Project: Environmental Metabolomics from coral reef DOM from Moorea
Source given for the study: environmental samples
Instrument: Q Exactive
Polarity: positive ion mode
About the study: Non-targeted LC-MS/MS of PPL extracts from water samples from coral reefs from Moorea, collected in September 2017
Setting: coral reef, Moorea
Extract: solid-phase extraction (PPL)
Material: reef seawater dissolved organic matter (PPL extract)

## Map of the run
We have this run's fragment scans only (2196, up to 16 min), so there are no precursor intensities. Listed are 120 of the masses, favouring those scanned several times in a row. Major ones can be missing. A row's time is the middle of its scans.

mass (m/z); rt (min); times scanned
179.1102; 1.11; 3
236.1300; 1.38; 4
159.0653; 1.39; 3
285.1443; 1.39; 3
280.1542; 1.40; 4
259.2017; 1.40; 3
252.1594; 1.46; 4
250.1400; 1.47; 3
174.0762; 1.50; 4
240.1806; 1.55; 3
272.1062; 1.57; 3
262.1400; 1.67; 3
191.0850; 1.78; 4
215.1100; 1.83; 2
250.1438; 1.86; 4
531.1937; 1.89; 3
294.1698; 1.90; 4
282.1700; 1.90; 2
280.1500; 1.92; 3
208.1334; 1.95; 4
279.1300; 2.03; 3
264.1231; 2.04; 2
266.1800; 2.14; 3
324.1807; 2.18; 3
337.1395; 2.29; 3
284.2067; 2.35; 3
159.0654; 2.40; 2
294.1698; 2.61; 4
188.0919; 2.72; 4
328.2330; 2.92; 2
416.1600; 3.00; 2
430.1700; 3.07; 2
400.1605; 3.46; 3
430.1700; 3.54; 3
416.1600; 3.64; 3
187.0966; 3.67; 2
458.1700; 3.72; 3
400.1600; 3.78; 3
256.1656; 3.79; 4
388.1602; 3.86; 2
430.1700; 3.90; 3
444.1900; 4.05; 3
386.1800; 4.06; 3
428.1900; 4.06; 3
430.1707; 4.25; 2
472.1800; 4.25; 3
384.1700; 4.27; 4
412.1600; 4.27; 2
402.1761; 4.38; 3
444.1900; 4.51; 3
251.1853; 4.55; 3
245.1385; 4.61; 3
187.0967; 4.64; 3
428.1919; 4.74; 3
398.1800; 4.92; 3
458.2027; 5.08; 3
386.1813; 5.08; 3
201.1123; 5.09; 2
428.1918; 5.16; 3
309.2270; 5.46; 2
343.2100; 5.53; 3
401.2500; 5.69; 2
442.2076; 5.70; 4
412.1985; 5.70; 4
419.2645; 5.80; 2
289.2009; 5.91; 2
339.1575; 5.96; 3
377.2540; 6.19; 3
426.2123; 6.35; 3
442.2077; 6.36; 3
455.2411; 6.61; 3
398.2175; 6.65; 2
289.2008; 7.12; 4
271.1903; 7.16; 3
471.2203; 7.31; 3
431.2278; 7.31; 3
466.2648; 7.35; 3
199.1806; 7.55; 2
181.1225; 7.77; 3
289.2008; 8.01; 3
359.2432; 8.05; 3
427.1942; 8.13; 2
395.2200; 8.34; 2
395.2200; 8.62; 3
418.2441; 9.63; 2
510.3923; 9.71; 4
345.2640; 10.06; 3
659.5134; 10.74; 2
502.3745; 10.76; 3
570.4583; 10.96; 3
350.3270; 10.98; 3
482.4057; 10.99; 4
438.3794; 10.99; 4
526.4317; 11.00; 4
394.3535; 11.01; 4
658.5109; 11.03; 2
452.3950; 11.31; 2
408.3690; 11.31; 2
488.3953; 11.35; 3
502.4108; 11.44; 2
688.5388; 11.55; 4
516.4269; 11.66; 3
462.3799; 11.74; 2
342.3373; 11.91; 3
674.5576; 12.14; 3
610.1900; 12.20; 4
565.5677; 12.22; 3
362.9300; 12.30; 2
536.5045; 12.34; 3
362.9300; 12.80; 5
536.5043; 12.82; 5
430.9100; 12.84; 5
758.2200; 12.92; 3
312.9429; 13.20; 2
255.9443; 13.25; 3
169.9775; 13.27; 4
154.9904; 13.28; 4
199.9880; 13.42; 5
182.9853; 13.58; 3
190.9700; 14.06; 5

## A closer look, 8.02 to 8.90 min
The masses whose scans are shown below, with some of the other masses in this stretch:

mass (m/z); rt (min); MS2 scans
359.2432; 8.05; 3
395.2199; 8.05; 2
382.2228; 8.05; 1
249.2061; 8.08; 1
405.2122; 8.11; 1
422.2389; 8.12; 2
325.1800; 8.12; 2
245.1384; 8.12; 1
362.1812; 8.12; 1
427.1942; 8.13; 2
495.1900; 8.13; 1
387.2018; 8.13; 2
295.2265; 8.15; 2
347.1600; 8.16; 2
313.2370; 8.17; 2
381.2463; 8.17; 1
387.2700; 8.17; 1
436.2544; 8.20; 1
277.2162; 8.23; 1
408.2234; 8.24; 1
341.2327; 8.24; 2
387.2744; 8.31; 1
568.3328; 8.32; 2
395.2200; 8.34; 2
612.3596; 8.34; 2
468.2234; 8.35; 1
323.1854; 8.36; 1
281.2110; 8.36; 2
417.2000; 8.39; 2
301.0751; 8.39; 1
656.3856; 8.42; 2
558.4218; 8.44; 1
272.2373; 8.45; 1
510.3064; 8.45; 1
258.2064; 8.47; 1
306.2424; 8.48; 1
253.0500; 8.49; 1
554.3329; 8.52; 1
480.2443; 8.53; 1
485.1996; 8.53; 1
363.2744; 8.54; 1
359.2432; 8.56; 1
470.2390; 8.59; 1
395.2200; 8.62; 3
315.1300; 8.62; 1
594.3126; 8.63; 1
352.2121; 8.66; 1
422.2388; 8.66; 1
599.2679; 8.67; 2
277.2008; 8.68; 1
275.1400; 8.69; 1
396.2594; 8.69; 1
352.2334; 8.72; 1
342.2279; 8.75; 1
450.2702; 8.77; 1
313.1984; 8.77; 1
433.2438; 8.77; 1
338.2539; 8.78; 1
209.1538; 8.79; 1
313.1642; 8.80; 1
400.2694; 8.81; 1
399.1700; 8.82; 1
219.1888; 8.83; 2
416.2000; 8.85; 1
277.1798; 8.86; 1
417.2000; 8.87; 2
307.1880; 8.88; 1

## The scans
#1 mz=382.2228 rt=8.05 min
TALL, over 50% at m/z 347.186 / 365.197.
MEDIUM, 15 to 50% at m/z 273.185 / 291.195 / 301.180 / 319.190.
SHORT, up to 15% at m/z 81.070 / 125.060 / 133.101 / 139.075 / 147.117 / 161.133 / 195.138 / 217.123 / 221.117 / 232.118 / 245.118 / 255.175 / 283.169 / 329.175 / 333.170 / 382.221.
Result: C20H32NO6+; most likely C20H28O6 as [M+NH4]+. No structure assigned. Confidence 0.99.
Peak assignments:
81.070: C6H9+
125.060: C7H9O2+
133.101: C10H13+
139.075: C8H11O2+
147.117: C11H15+
161.133: C12H17+
195.138: C12H19O2+ (loss of C8H13NO4)
217.123: C14H17O2+ (loss of C6H15NO4)
221.117: C13H17O3+ (loss of C7H15NO3)
232.118: C10H18NO5+ (loss of C10H14O)
255.175: C18H23O+
273.185: C18H25O2+ (loss of C2H7NO4)
283.169: C19H23O2+
291.195: C18H27O3+ (loss of C2H5NO3)
301.180: C19H25O3+
319.190: C19H27O4+ (loss of CH5NO2)
329.175: C20H25O4+ (loss of 2 H2O + NH3)
333.170: C19H25O5+
347.186: C20H27O5+ (loss of H2O + NH3)
365.197: C20H29O6+ (loss of NH3)
382.221: precursor

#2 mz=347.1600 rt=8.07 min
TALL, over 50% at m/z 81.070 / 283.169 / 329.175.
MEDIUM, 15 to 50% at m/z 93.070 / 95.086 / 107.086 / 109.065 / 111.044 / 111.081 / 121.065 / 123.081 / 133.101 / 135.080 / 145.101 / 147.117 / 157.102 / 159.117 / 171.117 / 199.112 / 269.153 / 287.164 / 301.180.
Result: Likely metal adduct ion. Confidence 0.51.

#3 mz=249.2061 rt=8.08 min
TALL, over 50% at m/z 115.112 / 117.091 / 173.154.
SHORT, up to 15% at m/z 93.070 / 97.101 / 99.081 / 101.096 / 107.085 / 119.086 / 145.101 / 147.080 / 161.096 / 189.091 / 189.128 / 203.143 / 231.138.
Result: C13H29O4+; most likely C13H28O4 as [M+H]+. No structure assigned. Confidence 0.99.
Peak assignments:
93.070: C7H9+
97.101: C7H13+
99.081: C6H11O+
101.096: C6H13O+ (loss of C7H16O3)
107.085: C8H11+
115.112: C7H15O+ (loss of C6H14O3)
117.091: C6H13O2+ (loss of C7H16O2)
119.086: C9H11+
173.154: C10H21O2+ (loss of C3H8O2)

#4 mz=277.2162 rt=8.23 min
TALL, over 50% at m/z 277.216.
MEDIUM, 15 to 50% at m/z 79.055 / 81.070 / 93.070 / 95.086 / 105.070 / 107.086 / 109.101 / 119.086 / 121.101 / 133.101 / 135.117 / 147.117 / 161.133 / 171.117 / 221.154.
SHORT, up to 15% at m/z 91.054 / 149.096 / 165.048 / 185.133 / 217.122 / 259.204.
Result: The ion is C18H29O2+. This scan alone may not settle the call. Confidence 0.98.
Peak assignments:
79.055: C6H7+ (loss of C12H22O2)
81.070: C6H9+ (loss of C12H20O2)
91.054: C7H7+ (loss of C11H22O2)
93.070: C7H9+ (loss of C11H20O2)
95.086: C7H11+ (loss of C11H18O2)
105.070: C8H9+ (loss of C10H20O2)
107.086: C8H11+ (loss of C10H18O2)
109.101: C8H13+ (loss of C10H16O2)
119.086: C9H11+ (loss of C9H18O2)
121.101: C9H13+ (loss of C9H16O2)
133.101: C10H13+ (loss of C8H16O2)
135.117: C10H15+ (loss of C8H14O2)
147.117: C11H15+ (loss of C7H14O2)
149.096: C10H13O+ (loss of C8H16O)
161.133: C12H17+ (loss of C6H12O2)
221.154: C14H21O2+ (loss of C4H8)
277.216: precursor

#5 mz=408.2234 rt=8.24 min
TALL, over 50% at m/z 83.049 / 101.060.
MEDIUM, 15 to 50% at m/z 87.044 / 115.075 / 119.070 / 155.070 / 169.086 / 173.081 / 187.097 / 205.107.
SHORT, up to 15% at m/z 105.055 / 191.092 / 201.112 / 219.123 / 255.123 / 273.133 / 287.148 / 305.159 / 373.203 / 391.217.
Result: C18H34NO9+; most likely C18H30O9 as [M+NH4]+. No structure assigned. Confidence 1.00. Class: Carboxylic acids and derivatives.
Peak assignments:
83.049: C5H7O+
87.044: C4H7O2+
101.060: C5H9O2+
105.055: C4H9O3+
115.075: C6H11O2+
119.070: C5H11O3+
155.070: C8H11O3+
169.086: C9H13O3+
173.081: C8H13O4+
187.097: C9H15O4+
191.092: C8H15O5+
201.112: C10H17O4+
205.107: C9H17O5+
219.123: C10H19O5+ (loss of C8H15NO4)
273.133: C13H21O6+ (loss of C5H13NO3)
287.148: C14H23O6+ (loss of C4H11NO3)
305.159: C14H25O7+ (loss of C4H9NO2)

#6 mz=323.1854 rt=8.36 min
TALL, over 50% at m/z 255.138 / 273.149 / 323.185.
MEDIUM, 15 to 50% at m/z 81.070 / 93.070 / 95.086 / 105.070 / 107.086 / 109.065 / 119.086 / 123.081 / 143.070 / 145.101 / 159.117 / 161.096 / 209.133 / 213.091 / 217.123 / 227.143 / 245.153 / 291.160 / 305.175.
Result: The ion is C18H27O5+. Confidence 1.00.
Peak assignments:
81.070: C6H9+
93.070: C7H9+
95.086: C7H11+
105.070: C8H9+
107.086: C8H11+
109.065: C7H9O+
119.086: C9H11+
123.081: C8H11O+
143.070: C7H11O3+ (loss of C11H16O2)
145.101: C11H13+ (loss of C7H14O5)
159.117: C12H15+ (loss of C6H12O5)
161.096: C11H13O+ (loss of C7H14O4)
209.133: C16H17+
217.123: C14H17O2+ (loss of C4H10O3)
227.143: C16H19O+
245.153: C16H21O2+ (loss of C2H6O3)
255.138: C17H19O2+
273.149: C17H21O3+
305.175: C18H25O4+ (loss of H2O)
323.185: precursor

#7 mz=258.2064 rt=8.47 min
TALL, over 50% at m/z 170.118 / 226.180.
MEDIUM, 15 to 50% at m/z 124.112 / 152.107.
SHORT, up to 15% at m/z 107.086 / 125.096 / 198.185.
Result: C14H28NO3+; most likely C14H27NO3 as [M+H]+. No structure assigned. Confidence 0.95.
Structure candidates for C14H27NO3 [M+H]+, most likely first:
9-oxo-9-(pentylamino)nonanoic acid, CCCCCNC(=O)CCCCCCCC(=O)O, p=0.11
CCC(C)CNC(=O)CCCCCCCC(=O)O (in silico), p=0.07
other, p=0.82
Peak assignments:
107.086: C8H11+
124.112: C8H14N+ (loss of C6H14O3)
125.096: C8H13O+ (loss of C6H15NO2)
170.118: C9H16NO2+ (loss of C5H12O)
198.185: C12H24NO+ (loss of C2H4O2)
226.180: C13H24NO2+ (loss of CH4O)

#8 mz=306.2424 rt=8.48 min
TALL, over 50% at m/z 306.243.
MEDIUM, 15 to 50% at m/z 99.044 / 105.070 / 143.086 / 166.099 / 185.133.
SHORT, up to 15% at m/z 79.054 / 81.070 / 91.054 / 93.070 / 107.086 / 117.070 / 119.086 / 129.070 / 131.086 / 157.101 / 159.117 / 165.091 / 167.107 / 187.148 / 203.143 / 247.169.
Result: Neutral losses: C3H9N to 247.169. Tentative formulas, best first: C19H32NO2+ 0.53. If C19H32NO2+: peaks explained: 247.169 C16H23O2+, 203.143 C14H19O+, 187.148 C14H19+, 167.107 C10H15O2+, 165.091 C10H13O2+, 159.117 C12H15+, 157.101 C12H13+, 143.086 C11H11+, 131.086 C10H11+, 129.070 C10H9+, 119.086 C9H11+, 117.070 C9H9+, 107.086 C8H11+, 105.070 C8H9+, 99.044 C5H7O2+, 93.070 C7H9+, 91.054 C7H7+, 81.070 C6H9+, 79.054 C6H7+. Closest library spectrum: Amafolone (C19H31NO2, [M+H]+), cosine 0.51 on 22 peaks; too weak to name it.

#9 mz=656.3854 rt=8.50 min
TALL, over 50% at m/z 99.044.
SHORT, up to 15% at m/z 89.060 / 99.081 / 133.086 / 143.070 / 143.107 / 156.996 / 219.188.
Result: C30H58NO14+; most likely C30H54O14 as [M+NH4]+. No structure assigned. Confidence 0.97.
Peak assignments:
89.060: C4H9O2+
99.044: C5H7O2+
99.081: C6H11O+
133.086: C6H13O3+
143.070: C7H11O3+
143.107: C8H15O2+

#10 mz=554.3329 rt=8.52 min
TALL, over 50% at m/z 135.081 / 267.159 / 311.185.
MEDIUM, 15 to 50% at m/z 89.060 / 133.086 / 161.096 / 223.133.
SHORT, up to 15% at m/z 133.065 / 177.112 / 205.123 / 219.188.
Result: C29H48NO9+; most likely C29H44O9 as [M+NH4]+. No structure assigned. Confidence 0.98. Class: Benzene and substituted derivatives.
Structure candidates for C29H44O9 [M+NH4]+, most likely first:
CC(C)(c1ccc(OCCOCCOCCO)cc1)c1ccc(OCCOCCOCCOCCO)cc1 (in silico), p=0.16
CC(C)(c1ccc(OCCOCCOCCO)cc1)c1ccc(OCCOCCOCCO)c(CCO)c1, p=0.06
other, p=0.78
Peak assignments:
89.060: C4H9O2+
133.065: C9H9O+
133.086: C6H13O3+
135.081: C9H11O+
161.096: C11H13O+
177.112: C8H17O4+
205.123: C13H17O2+
223.133: C13H19O3+
267.159: C15H23O4+
311.185: C17H27O5+

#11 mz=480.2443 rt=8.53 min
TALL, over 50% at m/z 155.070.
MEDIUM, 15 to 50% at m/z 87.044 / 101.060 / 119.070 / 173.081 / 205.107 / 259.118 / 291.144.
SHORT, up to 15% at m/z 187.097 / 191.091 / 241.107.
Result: C21H38NO11+; most likely C21H34O11 as [M+NH4]+. No structure assigned. Confidence 0.99.
Structure candidates for C21H34O11 [M+NH4]+, most likely first:
COC(=O)CC(C)OC(=O)CC(C)OC(=O)CC(C)OC(=O)CC(C)OC(=O)CC(C)O (in silico), p=0.18
other, p=0.82
Peak assignments:
87.044: C4H7O2+
101.060: C5H9O2+
119.070: C5H11O3+
155.070: C8H11O3+
173.081: C8H13O4+
187.097: C9H15O4+
191.091: C8H15O5+
205.107: C9H17O5+
241.107: C12H17O5+
259.118: C12H19O6+
291.144: C13H23O7+ (loss of C8H15NO4)

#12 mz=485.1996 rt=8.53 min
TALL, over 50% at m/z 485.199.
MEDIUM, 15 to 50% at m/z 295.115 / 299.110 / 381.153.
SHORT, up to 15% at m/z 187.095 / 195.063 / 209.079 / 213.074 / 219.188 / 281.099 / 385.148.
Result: Comes out with scan 11, and together they fit one molecule, C21H34O11, as [M+NH4]+ there and [M+Na]+ here. The ion is then C21H34NaO11+.
Structure candidates for C21H34O11 [M+Na]+, most likely first:
COC(=O)CC(C)OC(=O)CC(C)OC(=O)CC(C)OC(=O)CC(C)OC(=O)CC(C)O (in silico), p=0.23
other, p=0.77
Peak assignments:
195.063: C8H12NaO4+
209.079: C9H14NaO4+
213.074: C8H14NaO5+
281.099: C12H18NaO6+
295.115: C13H20NaO6+ (loss of C8H14O5)
299.110: C12H20NaO7+ (loss of C9H14O4)
381.153: C17H26NaO8+ (loss of C4H8O3)
385.148: C16H26NaO9+ (loss of C5H8O2)
485.199: precursor

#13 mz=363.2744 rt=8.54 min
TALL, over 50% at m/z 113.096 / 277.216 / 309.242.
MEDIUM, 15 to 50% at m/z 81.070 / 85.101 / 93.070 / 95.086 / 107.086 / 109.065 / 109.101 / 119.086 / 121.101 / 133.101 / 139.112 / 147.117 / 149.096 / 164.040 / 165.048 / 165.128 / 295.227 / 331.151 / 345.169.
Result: Tentatively methyl 9,10,12,13-tetrahydroxyoctadecanoate, CCCCCC(O)C(O)CC(O)C(O)CCCCCCCC(=O)OC or a related isomer (C19H38O6, [M+H]+). Confidence 0.51.
Structure candidates for C19H38O6 [M+H]+, most likely first:
methyl 9,10,12,13-tetrahydroxyoctadecanoate, CCCCCC(O)C(O)CC(O)C(O)CCCCCCCC(=O)OC, p=0.22
other, p=0.78
Peak assignments:
81.070: C6H9+
85.101: C6H13+
93.070: C7H9+
95.086: C7H11+
107.086: C8H11+
109.065: C7H9O+
109.101: C8H13+
113.096: C7H13O+
119.086: C9H11+
121.101: C9H13+
133.101: C10H13+
139.112: C9H15O+
147.117: C11H15+
149.096: C10H13O+
165.128: C11H17O+
277.216: C18H29O2+
295.227: C18H31O3+
309.242: C19H33O3+ (loss of 3 H2O)

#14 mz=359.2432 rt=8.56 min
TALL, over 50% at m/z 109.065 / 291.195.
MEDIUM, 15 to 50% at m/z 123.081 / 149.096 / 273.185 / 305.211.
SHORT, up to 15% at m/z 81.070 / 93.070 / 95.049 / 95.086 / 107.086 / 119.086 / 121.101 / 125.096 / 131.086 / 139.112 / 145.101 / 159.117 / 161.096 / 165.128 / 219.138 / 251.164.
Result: C19H35O6+; most likely C19H34O6 as [M+H]+. No structure assigned. Confidence 0.96.
Peak assignments:
81.070: C6H9+
93.070: C7H9+
95.049: C6H7O+
95.086: C7H11+
107.086: C8H11+
109.065: C7H9O+
119.086: C9H11+
121.101: C9H13+
123.081: C8H11O+
125.096: C8H13O+
131.086: C10H11+
139.112: C9H15O+
145.101: C11H13+
149.096: C10H13O+
159.117: C12H15+
161.096: C11H13O+
165.128: C11H17O+ (loss of C8H18O5)
273.185: C18H25O2+
291.195: C18H27O3+
305.211: C19H29O3+ (loss of 3 H2O)

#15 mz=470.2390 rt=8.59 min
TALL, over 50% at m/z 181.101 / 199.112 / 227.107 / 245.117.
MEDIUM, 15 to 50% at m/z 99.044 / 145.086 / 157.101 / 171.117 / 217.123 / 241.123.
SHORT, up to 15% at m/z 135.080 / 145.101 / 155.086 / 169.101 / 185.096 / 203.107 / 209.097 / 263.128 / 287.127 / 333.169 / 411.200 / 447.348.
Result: The ion is C23H36NO9+. Confidence 1.00.
Peak assignments:
99.044: C5H7O2+
135.080: C9H11O+
145.086: C7H13O3+
145.101: C11H13+
155.086: C12H11+
157.101: C12H13+
169.101: C13H13+
171.117: C13H15+
181.101: C14H13+
185.096: C13H13O+
199.112: C14H15O+
203.107: C13H15O2+
209.097: C15H13O+
217.123: C14H17O2+
227.107: C15H15O2+
241.123: C16H17O2+
245.117: C15H17O3+
263.128: C15H19O4+
333.169: C19H25O5+ (loss of C4H11NO4)
411.200: C21H31O8+ (loss of C2H5NO)

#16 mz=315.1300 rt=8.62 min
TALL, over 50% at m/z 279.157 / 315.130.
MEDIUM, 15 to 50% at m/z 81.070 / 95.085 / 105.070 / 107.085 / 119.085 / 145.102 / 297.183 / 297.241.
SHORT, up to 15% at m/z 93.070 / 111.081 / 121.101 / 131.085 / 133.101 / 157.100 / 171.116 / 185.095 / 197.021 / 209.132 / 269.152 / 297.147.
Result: Small ions: 145.102 C11H13+, 133.101 C10H13+, 131.085 C10H11+, 119.085 C9H11+, 111.081 C7H11O+, 107.085 C8H11+, 105.070 C8H9+, 95.085 C7H11+, 93.070 C7H9+, 81.070 C6H9+.

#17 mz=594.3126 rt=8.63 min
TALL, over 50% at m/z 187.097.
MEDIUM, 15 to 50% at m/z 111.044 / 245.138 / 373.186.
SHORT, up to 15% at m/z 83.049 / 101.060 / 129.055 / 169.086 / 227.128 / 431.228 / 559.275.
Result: C27H48NO13+; most likely C27H44O13 as [M+NH4]+. No structure assigned. Confidence 0.98. Class: Carboxylic acids and derivatives.
Peak assignments:
83.049: C5H7O+
101.060: C5H9O2+
111.044: C6H7O2+
129.055: C6H9O3+
169.086: C9H13O3+
187.097: C9H15O4+
227.128: C12H19O4+
245.138: C12H21O5+
373.186: C18H29O8+
431.228: C21H35O9+ (loss of C6H13NO4)
559.275: C27H43O12+ (loss of H2O + NH3)

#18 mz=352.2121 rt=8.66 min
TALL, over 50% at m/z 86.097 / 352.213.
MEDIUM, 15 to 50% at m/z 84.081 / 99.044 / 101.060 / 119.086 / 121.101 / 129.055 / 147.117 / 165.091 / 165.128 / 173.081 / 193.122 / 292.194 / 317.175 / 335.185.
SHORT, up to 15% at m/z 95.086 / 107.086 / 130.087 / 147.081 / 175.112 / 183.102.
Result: The ion is C19H30NO5+. Confidence 1.00.
Peak assignments:
84.081: C5H10N+
86.097: C5H12N+
95.086: C7H11+
99.044: C5H7O2+
101.060: C5H9O2+
107.086: C8H11+
119.086: C9H11+
121.101: C9H13+
129.055: C6H9O3+
130.087: C6H12NO2+
147.081: C10H11O+
147.117: C11H15+
165.091: C10H13O2+ (loss of C9H17NO3)
165.128: C11H17O+ (loss of C8H13NO4)
173.081: C8H13O4+ (loss of C11H17NO)
175.112: C12H15O+ (loss of C7H15NO4)
183.102: C10H15O3+ (loss of C9H15NO2)
193.122: C12H17O2+ (loss of C7H13NO3)
317.175: C19H25O4+ (loss of H2O + NH3)
335.185: C19H27O5+ (loss of NH3)
352.213: precursor

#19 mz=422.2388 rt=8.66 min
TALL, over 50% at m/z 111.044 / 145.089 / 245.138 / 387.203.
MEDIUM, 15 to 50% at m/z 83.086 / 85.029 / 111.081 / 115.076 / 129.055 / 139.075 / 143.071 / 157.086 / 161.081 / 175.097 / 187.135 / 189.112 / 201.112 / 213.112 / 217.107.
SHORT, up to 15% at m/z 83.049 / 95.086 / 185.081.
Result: The ion is C19H36NO9+. Confidence 1.00.
Peak assignments:
83.049: C5H7O+
83.086: C6H11+
85.029: C4H5O2+
95.086: C7H11+
111.044: C6H7O2+
111.081: C7H11O+
115.076: C6H11O2+
129.055: C6H9O3+
139.075: C8H11O2+
143.071: C7H11O3+
157.086: C8H13O3+
161.081: C7H13O4+
175.097: C8H15O4+
185.081: C9H13O4+
187.135: C13H17N+•
189.112: C9H17O4+
201.112: C10H17O4+
213.112: C11H17O4+
217.107: C10H17O5+
245.138: C12H21O5+ (loss of C7H15NO4)
387.203: C19H31O8+ (loss of H2O + NH3)

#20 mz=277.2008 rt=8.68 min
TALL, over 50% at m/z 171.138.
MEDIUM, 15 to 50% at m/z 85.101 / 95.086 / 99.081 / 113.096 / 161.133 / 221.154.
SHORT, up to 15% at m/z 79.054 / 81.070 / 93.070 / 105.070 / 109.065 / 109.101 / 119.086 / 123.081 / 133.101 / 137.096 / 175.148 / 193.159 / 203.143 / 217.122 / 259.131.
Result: C14H29O5+; most likely C14H28O5 as [M+H]+. No structure assigned. Confidence 0.96.
Peak assignments:
79.054: C6H7+
81.070: C6H9+
85.101: C6H13+ (loss of C8H16O5)
93.070: C7H9+
95.086: C7H11+
99.081: C6H11O+ (loss of C8H18O4)
105.070: C8H9+
109.065: C7H9O+
109.101: C8H13+
113.096: C7H13O+ (loss of C7H16O4)
119.086: C9H11+
123.081: C8H11O+
133.101: C10H13+
137.096: C9H13O+
161.133: C12H17+
171.138: C10H19O2+ (loss of C4H10O3)
175.148: C13H19+
193.159: C13H21O+

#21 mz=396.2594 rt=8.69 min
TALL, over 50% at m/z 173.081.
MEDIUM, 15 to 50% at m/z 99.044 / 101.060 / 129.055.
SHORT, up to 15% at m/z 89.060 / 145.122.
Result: C18H38NO8+; most likely C18H34O8 as [M+NH4]+. No structure assigned. Confidence 1.00.
Structure candidates for C18H34O8 [M+NH4]+, most likely first:
CCCCOCCOCCOCCOCCOC(=O)CCCC(=O)OC (in silico), p=0.19
other, p=0.81
Peak assignments:
89.060: C4H9O2+
99.044: C5H7O2+
101.060: C5H9O2+
129.055: C6H9O3+
145.122: C8H17O2+
173.081: C8H13O4+

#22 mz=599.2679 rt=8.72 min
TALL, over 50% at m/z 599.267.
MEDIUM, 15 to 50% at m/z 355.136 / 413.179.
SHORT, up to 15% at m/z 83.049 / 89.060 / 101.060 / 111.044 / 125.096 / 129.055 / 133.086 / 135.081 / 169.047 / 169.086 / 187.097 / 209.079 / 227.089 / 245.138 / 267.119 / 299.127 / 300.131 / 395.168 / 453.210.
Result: Elutes with scan 17, and together they fit one molecule, C27H44O13, as [M+NH4]+ there and [M+Na]+ here. The ion is then C27H44NaO13+.
Peak assignments:
83.049: C5H7O+
89.060: C4H9O2+
101.060: C5H9O2+
111.044: C6H7O2+
125.096: C8H13O+
129.055: C6H9O3+
133.086: C6H13O3+
135.081: C9H11O+
169.047: C6H10NaO4+
169.086: C9H13O3+
187.097: C9H15O4+
209.079: C9H14NaO4+
227.089: C9H16NaO5+
245.138: C12H21O5+
299.127: C18H19O4+
355.136: C15H24NaO8+
395.168: C18H28NaO8+
413.179: C18H30NaO9+ (loss of C9H14O4)
453.210: C21H34NaO9+ (loss of C6H10O4)
599.267: precursor

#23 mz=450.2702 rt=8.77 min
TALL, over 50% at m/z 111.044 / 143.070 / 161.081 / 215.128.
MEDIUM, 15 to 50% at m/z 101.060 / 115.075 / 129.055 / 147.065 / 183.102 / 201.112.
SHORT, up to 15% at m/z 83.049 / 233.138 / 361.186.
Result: C21H40NO9+; most likely C21H36O9 as [M+NH4]+. No structure assigned. Confidence 0.98.
Peak assignments:
83.049: C5H7O+
101.060: C5H9O2+
111.044: C6H7O2+
115.075: C6H11O2+
129.055: C6H9O3+
143.070: C7H11O3+
147.065: C6H11O4+
161.081: C7H13O4+
183.102: C10H15O3+
201.112: C10H17O4+
215.128: C11H19O4+
233.138: C11H21O5+
361.186: C17H29O8+ (loss of C4H11NO)

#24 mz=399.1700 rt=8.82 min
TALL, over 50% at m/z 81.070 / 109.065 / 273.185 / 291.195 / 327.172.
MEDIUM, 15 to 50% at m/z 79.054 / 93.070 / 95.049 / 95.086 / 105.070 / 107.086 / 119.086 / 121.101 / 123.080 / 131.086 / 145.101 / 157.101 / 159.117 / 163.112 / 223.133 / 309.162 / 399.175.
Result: Small ions: 163.112 C11H15O+, 159.117 C12H15+, 157.101 C12H13+, 145.101 C11H13+, 131.086 C10H11+, 123.080 C8H11O+, 121.101 C9H13+, 119.086 C9H11+, 109.065 C7H9O+, 107.086 C8H11+, 105.070 C8H9+, 95.086 C7H11+, 95.049 C6H7O+, 93.070 C7H9+, 81.070 C6H9+, 79.054 C6H7+.

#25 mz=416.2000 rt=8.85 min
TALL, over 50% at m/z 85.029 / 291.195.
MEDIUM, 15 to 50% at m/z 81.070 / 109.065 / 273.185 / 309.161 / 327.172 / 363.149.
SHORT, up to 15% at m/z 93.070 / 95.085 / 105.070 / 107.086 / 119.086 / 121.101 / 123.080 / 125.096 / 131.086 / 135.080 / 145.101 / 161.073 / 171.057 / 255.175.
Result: Small ions: 145.101 C11H13+, 135.080 C9H11O+, 131.086 C10H11+, 125.096 C8H13O+, 123.080 C8H11O+, 121.101 C9H13+, 119.086 C9H11+, 109.065 C7H9O+, 107.086 C8H11+, 105.070 C8H9+, 95.085 C7H11+, 93.070 C7H9+, 85.029 C4H5O2+, 81.070 C6H9+.

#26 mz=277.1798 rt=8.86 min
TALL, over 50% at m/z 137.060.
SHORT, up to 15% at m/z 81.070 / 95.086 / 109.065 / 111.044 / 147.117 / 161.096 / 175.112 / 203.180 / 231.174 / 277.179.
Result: The ion is C17H25O3+. Confidence 1.00.
Peak assignments:
81.070: C6H9+ (loss of C11H16O3)
95.086: C7H11+ (loss of C10H14O3)
109.065: C7H9O+ (loss of C10H16O2)
111.044: C6H7O2+ (loss of C11H18O)
137.060: C8H9O2+ (loss of C9H16O)
147.117: C11H15+ (loss of C6H10O3)
161.096: C11H13O+ (loss of C6H12O2)
175.112: C12H15O+ (loss of C5H10O2)
203.180: C15H23+ (loss of C2H2O3)
231.174: C16H23O+ (loss of CH2O2)
277.179: precursor

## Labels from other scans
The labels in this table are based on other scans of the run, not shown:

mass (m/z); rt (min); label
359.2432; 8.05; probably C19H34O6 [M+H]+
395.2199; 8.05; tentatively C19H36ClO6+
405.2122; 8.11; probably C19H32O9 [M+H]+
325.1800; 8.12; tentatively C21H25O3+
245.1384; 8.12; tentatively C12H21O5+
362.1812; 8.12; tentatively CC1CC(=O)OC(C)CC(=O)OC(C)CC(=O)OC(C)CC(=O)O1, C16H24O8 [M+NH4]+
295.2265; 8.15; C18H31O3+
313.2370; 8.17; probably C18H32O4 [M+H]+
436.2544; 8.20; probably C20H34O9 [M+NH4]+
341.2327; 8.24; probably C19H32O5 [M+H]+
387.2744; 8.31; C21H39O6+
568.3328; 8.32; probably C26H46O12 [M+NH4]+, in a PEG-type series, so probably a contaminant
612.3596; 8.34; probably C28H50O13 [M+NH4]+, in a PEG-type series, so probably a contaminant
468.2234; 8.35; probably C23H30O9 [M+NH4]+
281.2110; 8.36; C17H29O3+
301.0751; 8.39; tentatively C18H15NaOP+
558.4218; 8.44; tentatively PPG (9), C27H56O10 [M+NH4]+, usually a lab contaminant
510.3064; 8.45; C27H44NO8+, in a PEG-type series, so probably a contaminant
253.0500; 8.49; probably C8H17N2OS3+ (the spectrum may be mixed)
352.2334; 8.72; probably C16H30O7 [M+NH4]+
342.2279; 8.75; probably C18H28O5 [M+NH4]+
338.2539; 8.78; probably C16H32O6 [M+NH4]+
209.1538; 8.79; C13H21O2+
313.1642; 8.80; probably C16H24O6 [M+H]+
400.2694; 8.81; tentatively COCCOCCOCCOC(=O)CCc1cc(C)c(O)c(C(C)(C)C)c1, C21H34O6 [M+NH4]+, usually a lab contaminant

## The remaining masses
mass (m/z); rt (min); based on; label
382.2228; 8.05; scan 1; probably C20H28O6 [M+NH4]+
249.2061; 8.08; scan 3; probably C13H28O4 [M+H]+
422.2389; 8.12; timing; probably [M+NH4]+ of the molecule that gives 405.2122 (C19H32O9)
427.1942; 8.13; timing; probably [M+Na]+ of the molecule that gives 405.2122 (C19H32O9)
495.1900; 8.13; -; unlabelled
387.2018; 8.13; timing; probably [M+H-H2O]+ of the molecule that gives 405.2122 (C19H32O9)
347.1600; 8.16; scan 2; probably a metal adduct ion
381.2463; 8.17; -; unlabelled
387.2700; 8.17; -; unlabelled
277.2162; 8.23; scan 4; probably C18H29O2+
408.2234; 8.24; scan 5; probably C18H30O9 [M+NH4]+
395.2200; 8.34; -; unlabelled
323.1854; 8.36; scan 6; C18H27O5+
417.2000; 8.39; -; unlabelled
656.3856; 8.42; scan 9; probably C30H54O14 [M+NH4]+, in a PEG-type series, so probably a contaminant
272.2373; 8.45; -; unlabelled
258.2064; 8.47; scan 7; probably C14H27NO3 [M+H]+
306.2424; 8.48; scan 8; unlabelled
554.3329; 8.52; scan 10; probably C29H44O9 [M+NH4]+, in a PEG-type series, so probably a contaminant
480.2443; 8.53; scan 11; probably C21H34O11 [M+NH4]+
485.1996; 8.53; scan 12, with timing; probably [M+Na]+ of the molecule that gives 480.2443 (C21H34O11)
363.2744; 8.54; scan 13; tentatively methyl 9,10,12,13-tetrahydroxyoctadecanoate or an isomer, C19H38O6 [M+H]+
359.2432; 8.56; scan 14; probably C19H34O6 [M+H]+
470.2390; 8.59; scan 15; C23H36NO9+
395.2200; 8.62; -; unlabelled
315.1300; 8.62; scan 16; unlabelled
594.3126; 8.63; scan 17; probably C27H44O13 [M+NH4]+
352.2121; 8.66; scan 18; C19H30NO5+
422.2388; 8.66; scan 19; C19H36NO9+
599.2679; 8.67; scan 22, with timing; probably [M+Na]+ of the molecule that gives 594.3126 (C27H44O13)
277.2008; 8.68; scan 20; probably C14H28O5 [M+H]+
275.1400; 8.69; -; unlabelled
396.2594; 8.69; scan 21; probably C18H34O8 [M+NH4]+
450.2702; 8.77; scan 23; probably C21H36O9 [M+NH4]+
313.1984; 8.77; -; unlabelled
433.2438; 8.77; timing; probably [M+H]+ of the molecule that gives 450.2702 (C21H36O9)
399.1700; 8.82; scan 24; unlabelled
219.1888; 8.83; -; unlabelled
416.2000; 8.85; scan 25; unlabelled
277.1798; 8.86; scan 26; C17H25O3+
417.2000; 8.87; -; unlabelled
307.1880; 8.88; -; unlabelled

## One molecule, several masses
- At 8.11 min, 4 masses probably come from one molecule, C19H32O9: 405.2122 [M+H]+, 427.1942 [M+Na]+, 422.2389 [M+NH4]+ and 387.2018 [M+H-H2O]+.
- At 8.53 min, 2 masses probably come from one molecule, C21H34O11: 480.2443 [M+NH4]+ and 485.1996 [M+Na]+.
- At 8.63 min, 2 masses probably come from one molecule, C27H44O13: 594.3126 [M+NH4]+ and 599.2679 [M+Na]+.
- At 8.77 min, 2 masses probably come from one molecule, C21H36O9: 450.2702 [M+NH4]+ and 433.2438 [M+H]+.